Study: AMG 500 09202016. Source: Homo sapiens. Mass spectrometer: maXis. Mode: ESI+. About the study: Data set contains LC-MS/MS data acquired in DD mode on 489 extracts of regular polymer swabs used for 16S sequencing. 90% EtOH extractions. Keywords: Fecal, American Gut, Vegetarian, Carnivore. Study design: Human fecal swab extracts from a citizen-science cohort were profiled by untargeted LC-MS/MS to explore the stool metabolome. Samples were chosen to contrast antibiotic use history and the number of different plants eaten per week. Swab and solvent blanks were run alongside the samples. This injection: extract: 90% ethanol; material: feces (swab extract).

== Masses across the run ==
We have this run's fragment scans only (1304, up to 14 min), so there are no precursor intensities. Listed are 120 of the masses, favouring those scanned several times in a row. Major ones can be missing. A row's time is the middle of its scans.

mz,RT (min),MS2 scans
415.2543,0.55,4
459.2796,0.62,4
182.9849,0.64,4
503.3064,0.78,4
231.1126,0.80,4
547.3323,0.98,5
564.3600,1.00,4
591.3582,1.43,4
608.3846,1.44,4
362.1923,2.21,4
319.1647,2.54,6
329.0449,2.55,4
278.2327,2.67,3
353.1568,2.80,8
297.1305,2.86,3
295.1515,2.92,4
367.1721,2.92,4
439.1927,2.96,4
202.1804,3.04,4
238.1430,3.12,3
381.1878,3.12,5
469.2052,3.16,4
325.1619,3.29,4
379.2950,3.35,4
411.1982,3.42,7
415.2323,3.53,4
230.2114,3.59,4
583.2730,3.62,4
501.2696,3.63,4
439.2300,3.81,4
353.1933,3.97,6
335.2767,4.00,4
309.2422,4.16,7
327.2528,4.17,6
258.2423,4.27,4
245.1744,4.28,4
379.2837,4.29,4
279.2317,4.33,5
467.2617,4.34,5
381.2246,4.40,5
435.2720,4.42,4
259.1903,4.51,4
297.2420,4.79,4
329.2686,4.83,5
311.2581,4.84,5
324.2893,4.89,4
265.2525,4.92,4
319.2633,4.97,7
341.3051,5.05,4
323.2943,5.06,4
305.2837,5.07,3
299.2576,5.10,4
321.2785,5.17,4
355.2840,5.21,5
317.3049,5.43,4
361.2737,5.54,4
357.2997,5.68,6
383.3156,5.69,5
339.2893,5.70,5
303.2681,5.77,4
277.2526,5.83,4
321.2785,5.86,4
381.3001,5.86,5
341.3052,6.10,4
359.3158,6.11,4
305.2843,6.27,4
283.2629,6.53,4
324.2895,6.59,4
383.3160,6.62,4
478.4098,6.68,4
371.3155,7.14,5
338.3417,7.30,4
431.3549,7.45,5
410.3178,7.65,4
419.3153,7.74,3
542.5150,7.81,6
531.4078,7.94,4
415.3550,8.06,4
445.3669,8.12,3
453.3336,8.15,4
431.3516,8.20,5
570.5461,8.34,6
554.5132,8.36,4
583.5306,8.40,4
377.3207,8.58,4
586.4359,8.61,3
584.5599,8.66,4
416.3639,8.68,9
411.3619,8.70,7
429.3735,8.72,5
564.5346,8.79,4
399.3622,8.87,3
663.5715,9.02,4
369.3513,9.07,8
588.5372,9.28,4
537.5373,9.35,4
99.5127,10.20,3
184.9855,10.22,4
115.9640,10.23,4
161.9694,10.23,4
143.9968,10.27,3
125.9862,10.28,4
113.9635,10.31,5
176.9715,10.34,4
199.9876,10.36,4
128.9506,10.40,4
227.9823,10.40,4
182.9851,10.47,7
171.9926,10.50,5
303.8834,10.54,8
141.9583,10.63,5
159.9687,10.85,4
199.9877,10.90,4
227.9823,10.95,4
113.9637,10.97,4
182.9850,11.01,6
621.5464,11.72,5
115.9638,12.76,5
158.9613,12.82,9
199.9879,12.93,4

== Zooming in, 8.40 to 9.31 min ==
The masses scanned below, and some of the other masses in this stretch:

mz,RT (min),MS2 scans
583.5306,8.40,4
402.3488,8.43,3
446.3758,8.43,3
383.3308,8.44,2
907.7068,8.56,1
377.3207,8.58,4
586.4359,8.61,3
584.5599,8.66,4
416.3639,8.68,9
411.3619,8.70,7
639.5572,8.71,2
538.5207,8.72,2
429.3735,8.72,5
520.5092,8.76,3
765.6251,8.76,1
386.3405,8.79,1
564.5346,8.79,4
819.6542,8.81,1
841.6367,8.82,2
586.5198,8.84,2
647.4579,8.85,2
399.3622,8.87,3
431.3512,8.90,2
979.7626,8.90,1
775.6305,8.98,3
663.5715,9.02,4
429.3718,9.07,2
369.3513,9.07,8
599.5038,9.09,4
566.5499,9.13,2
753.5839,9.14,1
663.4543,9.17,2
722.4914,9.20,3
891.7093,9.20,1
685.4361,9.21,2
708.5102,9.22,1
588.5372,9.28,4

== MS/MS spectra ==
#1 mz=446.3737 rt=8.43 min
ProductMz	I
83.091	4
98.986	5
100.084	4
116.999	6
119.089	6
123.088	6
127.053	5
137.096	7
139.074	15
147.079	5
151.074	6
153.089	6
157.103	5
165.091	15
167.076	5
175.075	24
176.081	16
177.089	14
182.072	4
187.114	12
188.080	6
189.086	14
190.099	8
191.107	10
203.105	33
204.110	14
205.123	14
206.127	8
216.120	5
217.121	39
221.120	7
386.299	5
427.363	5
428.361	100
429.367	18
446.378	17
Formula only (level 4): C27H47N3O2, [M+H]+.
Annotated peaks:
137.096 C9H13O+
139.074 C8H11O2+
147.079 C10H11O+
151.074 C9H11O2+
165.091 C10H13O2+
175.075 C11H11O2+
176.081 C9H10N3O+
177.089 C9H11N3O+•
191.107 C12H15O2+
203.105 C11H13N3O+•
217.121 C12H15N3O+•
428.361 C27H46N3O+ loss of H2O

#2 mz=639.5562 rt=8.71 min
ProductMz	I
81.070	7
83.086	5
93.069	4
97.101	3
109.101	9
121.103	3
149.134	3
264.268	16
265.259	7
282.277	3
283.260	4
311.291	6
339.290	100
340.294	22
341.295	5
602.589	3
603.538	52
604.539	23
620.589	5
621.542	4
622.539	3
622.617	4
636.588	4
Low-mass fragments fit 109.101 C8H13+, 81.070 C6H9+.

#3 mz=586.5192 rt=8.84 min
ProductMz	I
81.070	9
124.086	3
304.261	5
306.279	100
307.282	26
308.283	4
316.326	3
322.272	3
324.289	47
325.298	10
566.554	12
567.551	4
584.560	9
C38H68NO3+; most likely C38H67NO3 as [M+H]+. No structure assigned. Estimated probability 0.90. Class: Fatty Acyls.
Annotated peaks:
81.070 C6H9+
304.261 C20H34NO+
306.279 C20H36NO+
324.289 C20H38NO2+
Chance of each structure for C38H67NO3 [M+H]+:
CCCCCC=CCC=CCCCCCCCC(=O)NCCOC(=O)CCCCCCCC=CCC=CCCCCC (in silico) (0.18)
CCCCCC=CCC=CCCCCCCCC(=O)N(CCO)C(=O)CCCCCCCC=CCC=CCCCCC (0.04)
none of these (0.78)

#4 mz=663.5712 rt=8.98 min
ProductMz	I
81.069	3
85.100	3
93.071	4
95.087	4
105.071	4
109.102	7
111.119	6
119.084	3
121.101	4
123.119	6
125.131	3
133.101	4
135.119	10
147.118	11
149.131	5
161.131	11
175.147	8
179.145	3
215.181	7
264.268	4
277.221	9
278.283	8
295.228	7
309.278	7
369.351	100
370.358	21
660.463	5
C45H75O3+; most likely C45H74O3 as [M+H]+. No structure assigned. Estimated probability 0.85. Class: Steroids and steroid derivatives.
Annotated peaks:
109.102 C8H13+
149.131 C11H17+
161.131 C12H17+
175.147 C13H19+
309.278 C20H37O2+
369.351 C27H45+
370.358 C27H46+•
Chance of each structure for C45H74O3 [M+H]+:
CCCCCCCc1ccc(CCCCCCC(=O)OC2CCC3(C)C(=CCC4C3CCC3(C)C(C(C)CCCC(C)C)CCC43)C2)o1 (0.14)
CCCCCc1ccc(CCCCCCCCC(=O)OC2CCC3(C)C(=CCC4C3CCC3(C)C(C(C)CCCC(C)C)CCC43)C2)o1 (0.13)
CCCCCc1oc(CCCCCCC(=O)OC2CCC3(C)C(=CCC4C3CCC3(C)C(C(C)CCCC(C)C)CCC43)C2)c(C)c1C (0.05)
none of these (0.68)

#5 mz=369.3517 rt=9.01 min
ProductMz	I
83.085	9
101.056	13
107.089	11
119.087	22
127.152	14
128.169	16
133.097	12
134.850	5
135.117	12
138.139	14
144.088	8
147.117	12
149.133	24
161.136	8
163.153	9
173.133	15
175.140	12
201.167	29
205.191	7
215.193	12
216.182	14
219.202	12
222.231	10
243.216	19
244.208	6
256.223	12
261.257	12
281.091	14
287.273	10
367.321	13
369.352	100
The ion is C27H45+. A better scan would help confirm this. Some main peaks are unassigned, so the spectrum may be mixed.

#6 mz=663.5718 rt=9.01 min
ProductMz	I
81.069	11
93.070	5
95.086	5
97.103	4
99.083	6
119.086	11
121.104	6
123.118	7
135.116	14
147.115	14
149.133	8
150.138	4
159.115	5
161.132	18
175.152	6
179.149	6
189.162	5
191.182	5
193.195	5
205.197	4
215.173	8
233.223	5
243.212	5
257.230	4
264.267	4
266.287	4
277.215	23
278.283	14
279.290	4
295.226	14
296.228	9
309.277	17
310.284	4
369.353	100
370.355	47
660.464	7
Ion formula probably C45H75O3+. A better scan would help confirm this.

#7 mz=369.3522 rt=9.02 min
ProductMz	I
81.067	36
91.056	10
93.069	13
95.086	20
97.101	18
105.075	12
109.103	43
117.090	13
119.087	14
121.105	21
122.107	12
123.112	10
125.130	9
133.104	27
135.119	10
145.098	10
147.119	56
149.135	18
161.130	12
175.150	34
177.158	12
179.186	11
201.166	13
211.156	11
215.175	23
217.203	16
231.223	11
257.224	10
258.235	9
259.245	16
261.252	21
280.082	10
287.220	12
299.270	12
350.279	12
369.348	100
Low-mass fragments fit 97.101 C7H13+, 93.069 C7H9+.

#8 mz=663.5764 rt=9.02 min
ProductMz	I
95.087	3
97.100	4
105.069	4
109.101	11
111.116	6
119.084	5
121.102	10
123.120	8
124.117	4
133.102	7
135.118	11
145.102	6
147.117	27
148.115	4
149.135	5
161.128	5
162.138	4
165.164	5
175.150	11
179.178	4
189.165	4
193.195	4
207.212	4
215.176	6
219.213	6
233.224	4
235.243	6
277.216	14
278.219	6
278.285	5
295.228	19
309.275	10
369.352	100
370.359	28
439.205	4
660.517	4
Low-mass fragments fit 161.128 C7H17N2O2+, 147.117 C11H15+, 111.116 C8H15+, 109.101 C8H13+.

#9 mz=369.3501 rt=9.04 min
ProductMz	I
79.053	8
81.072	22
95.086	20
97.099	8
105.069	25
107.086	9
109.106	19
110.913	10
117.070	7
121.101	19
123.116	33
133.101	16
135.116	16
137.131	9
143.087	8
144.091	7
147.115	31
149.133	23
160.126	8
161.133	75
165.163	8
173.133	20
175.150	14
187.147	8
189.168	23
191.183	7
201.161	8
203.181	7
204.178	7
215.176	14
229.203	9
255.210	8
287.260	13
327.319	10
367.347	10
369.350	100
Ion formula probably C27H45+. Estimated probability 0.53.
Annotated peaks:
79.053 C6H7+
105.069 C8H9+
107.086 C8H11+
117.070 C9H9+
121.101 C9H13+
123.116 C9H15+
133.101 C10H13+
135.116 C10H15+
149.133 C11H17+
161.133 C12H17+
165.163 C12H21+
173.133 C13H17+
187.147 C14H19+
255.210 C19H27+

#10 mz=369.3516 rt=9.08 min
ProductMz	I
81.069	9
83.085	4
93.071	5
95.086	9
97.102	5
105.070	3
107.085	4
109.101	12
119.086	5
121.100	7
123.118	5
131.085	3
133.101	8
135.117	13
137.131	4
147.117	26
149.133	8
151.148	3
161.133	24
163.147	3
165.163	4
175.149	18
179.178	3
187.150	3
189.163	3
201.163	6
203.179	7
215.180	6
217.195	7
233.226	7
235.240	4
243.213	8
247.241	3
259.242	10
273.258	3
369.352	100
[M+H-H2O]+ of C27H46O; best candidate, uncertain: Cholesterol, CC(C)CCCC(C)C1CCC2C3CC=C4CC(O)CCC4(C)C3CCC12C. Estimated probability 0.60. Class: Steroids and steroid derivatives.
Annotated peaks:
81.069 C6H9+
83.085 C6H11+
95.086 C7H11+
97.102 C7H13+
105.070 C8H9+
107.085 C8H11+
109.101 C8H13+
119.086 C9H11+
121.100 C9H13+
131.085 C10H11+
133.101 C10H13+
135.117 C10H15+
147.117 C11H15+
149.133 C11H17+
151.148 C11H19+
161.133 C12H17+
163.147 C12H19+
165.163 C12H21+
179.178 C13H23+
189.163 C14H21+
201.163 C15H21+
203.179 C15H23+
217.195 C16H25+
233.226 C17H29+
247.241 C18H31+
259.242 C19H31+
273.258 C20H33+ loss of C7H12
369.352 precursor
Chance of each structure for C27H46O [M+H-H2O]+:
Cholesterol, CC(C)CCCC(C)C1CCC2C3CC=C4CC(O)CCC4(C)C3CCC12C (0.60)
none of these (0.40)

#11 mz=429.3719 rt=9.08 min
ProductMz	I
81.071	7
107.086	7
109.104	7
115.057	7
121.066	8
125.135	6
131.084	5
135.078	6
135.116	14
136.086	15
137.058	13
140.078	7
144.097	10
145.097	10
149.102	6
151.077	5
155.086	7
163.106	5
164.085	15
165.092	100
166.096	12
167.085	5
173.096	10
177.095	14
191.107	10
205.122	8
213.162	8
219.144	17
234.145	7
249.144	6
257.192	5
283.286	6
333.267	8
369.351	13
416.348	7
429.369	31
The ion is C29H49O2+.

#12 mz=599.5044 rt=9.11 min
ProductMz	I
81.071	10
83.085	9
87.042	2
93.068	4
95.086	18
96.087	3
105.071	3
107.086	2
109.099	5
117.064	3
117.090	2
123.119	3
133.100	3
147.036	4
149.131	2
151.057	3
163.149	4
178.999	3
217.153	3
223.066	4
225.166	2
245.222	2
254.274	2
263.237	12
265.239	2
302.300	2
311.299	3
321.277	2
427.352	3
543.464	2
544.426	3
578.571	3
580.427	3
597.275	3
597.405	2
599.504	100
Ion formula probably C39H67O4+.

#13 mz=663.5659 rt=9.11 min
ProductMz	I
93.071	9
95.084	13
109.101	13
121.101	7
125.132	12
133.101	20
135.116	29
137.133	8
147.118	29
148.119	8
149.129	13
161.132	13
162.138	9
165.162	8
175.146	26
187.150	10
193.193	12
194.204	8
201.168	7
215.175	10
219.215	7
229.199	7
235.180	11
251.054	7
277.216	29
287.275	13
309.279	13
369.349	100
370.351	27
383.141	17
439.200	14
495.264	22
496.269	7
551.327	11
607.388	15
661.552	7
Ion formula probably C40H75N2O5+. Estimated probability 0.56.
Annotated peaks:
109.101 C8H13+
121.101 C9H13+
125.132 C9H17+
133.101 C10H13+
135.116 C10H15+
137.133 C10H17+
161.132 C12H17+
215.175 C11H23N2O2+
235.180 C14H23N2O+
277.216 C18H29O2+
309.279 C20H37O2+
369.349 C27H45+

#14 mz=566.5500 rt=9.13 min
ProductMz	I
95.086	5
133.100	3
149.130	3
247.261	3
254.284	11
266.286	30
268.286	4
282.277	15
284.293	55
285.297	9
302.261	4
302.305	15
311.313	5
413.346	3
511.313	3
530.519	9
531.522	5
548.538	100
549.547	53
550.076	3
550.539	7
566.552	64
A weak lead: Cer 36:1;O2, C36H71NO3, [M+H]+. Estimated probability 0.55.
Annotated peaks:
254.284 C17H36N+
284.293 C18H38NO+
302.305 C18H40NO2+
548.538 C36H70NO2+ loss of H2O
566.552 precursor

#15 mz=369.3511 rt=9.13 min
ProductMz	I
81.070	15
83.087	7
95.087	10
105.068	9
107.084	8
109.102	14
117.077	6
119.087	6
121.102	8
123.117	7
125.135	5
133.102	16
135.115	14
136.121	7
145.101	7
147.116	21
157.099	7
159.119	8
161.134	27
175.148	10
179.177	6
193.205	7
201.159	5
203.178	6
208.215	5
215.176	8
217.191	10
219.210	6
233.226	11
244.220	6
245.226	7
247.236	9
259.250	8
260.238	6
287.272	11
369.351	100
The ion is C27H45+.

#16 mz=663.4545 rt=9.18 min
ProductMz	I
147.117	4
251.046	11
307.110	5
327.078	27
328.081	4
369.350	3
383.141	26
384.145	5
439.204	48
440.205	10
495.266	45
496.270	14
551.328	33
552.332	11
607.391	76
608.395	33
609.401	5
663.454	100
[M+H]+ of Tris(2,4-di-tert-butylphenyl)phosphate (C42H63O4P); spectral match. CC(C)(C)c1ccc(OP(=O)(Oc2ccc(C(C)(C)C)cc2C(C)(C)C)Oc2ccc(C(C)(C)C)cc2C(C)(C)C)c(C(C)(C)C)c1. Compound class: Organic phosphoric acids and derivatives.
Annotated peaks:
327.078 C18H16O4P+
383.141 C22H24O4P+
439.204 C26H32O4P+
495.266 C30H40O4P+
551.328 C34H48O4P+
607.391 C38H56O4P+ loss of C4H8
663.454 precursor

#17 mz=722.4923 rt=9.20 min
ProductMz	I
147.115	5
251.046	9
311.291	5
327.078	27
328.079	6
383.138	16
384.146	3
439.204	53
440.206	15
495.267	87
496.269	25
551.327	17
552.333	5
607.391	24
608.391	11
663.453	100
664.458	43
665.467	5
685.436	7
Ion formula probably C44H69NO5P+. Estimated probability 0.58.
Annotated peaks:
251.046 C12H12O4P+
327.078 C18H16O4P+
383.138 C22H24O4P+
439.204 C26H32O4P+
551.327 C34H48O4P+
607.391 C38H56O4P+
663.453 C42H64O4P+ loss of C2H5NO
665.467 C42H66O4P+ loss of C2H3NO

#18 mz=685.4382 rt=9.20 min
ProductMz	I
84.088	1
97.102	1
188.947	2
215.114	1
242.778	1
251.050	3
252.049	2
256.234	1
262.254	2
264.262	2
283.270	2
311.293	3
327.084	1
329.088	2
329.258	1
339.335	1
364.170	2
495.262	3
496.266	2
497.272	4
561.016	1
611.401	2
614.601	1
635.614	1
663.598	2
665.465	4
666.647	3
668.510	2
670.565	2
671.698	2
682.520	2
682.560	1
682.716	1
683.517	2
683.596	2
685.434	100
Appears at about the same time as scan 16, and the two masses fit one molecule, C42H63O4P, as [M+H]+ there and [M+Na]+ here. So this ion is probably C42H63NaO4P+.

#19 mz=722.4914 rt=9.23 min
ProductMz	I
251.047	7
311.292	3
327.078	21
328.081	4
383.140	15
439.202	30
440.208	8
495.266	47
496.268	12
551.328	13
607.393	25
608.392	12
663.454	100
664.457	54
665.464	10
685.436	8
Ion formula probably C44H69NO5P+. Estimated probability 0.58.
Annotated peaks:
251.047 C12H12O4P+
327.078 C18H16O4P+
439.202 C26H32O4P+
495.266 C30H40O4P+
551.328 C34H48O4P+
663.454 C42H64O4P+ loss of C2H5NO

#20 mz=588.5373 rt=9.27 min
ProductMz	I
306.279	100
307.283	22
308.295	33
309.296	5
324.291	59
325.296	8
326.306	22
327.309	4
C38H70NO3+; most likely C38H69NO3 as [M+H]+. No structure assigned. Estimated probability 0.90. Class: Fatty Acyls.
Annotated peaks:
306.279 C20H36NO+
308.295 C20H38NO+
326.306 C20H40NO2+
Chance of each structure for C38H69NO3 [M+H]+:
CCCCCC=CCC=CCCCCCCCC(=O)NCCOC(=O)CCCCCCCC=CCCCCCCCC (in silico) (0.19)
none of these (0.81)

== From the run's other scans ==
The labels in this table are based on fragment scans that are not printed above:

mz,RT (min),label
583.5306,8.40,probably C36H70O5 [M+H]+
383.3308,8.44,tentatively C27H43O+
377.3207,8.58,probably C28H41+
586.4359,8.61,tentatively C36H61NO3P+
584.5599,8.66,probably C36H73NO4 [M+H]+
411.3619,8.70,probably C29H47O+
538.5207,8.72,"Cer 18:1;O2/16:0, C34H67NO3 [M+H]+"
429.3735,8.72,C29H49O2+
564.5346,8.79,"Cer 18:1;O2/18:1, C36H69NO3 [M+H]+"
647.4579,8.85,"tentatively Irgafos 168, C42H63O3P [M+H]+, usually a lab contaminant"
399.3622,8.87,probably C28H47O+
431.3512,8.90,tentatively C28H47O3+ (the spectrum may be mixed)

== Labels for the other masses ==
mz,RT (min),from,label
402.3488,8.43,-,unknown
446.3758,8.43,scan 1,probably C27H47N3O2 [M+H]+
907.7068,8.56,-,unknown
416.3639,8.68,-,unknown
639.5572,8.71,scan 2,unknown
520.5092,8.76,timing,probably [M+H-H2O]+ of the molecule that gives 538.5207 (Cer 18:1;O2/16:0)
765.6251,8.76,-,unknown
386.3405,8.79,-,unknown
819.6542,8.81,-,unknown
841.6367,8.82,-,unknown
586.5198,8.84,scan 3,probably C38H67NO3 [M+H]+
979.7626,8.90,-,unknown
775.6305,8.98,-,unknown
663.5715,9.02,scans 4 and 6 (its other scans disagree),probably C45H74O3 [M+H]+
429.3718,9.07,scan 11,probably C29H49O2+
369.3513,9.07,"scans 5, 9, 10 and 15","tentatively Cholesterol, C27H46O [M+H-H2O]+"
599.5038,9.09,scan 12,tentatively C39H67O4+
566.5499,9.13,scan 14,"tentatively Cer 36:1;O2, C36H71NO3 [M+H]+"
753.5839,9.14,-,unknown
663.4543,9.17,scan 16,"putatively Tris(2,4-di-tert-butylphenyl)phosphate, C42H63O4P [M+H]+, usually a lab contaminant"
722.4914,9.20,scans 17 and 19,tentatively C44H69NO5P+
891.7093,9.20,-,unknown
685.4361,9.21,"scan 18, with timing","probably [M+Na]+ of the molecule that gives 663.4543 (putatively Tris(2,4-di-tert-butylphenyl)phosphate), usually a lab contaminant"
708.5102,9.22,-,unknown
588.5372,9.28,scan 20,probably C38H69NO3 [M+H]+

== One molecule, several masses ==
- At 8.72 min, 2 masses probably come from one molecule, Cer 18:1;O2/16:0 (C34H67NO3): 538.5207 [M+H]+ and 520.5092 [M+H-H2O]+.
- At 9.17 min, 2 masses probably come from one molecule, putatively Tris(2,4-di-tert-butylphenyl)phosphate (C42H63O4P), usually a lab contaminant: 663.4543 [M+H]+ and 685.4361 [M+Na]+.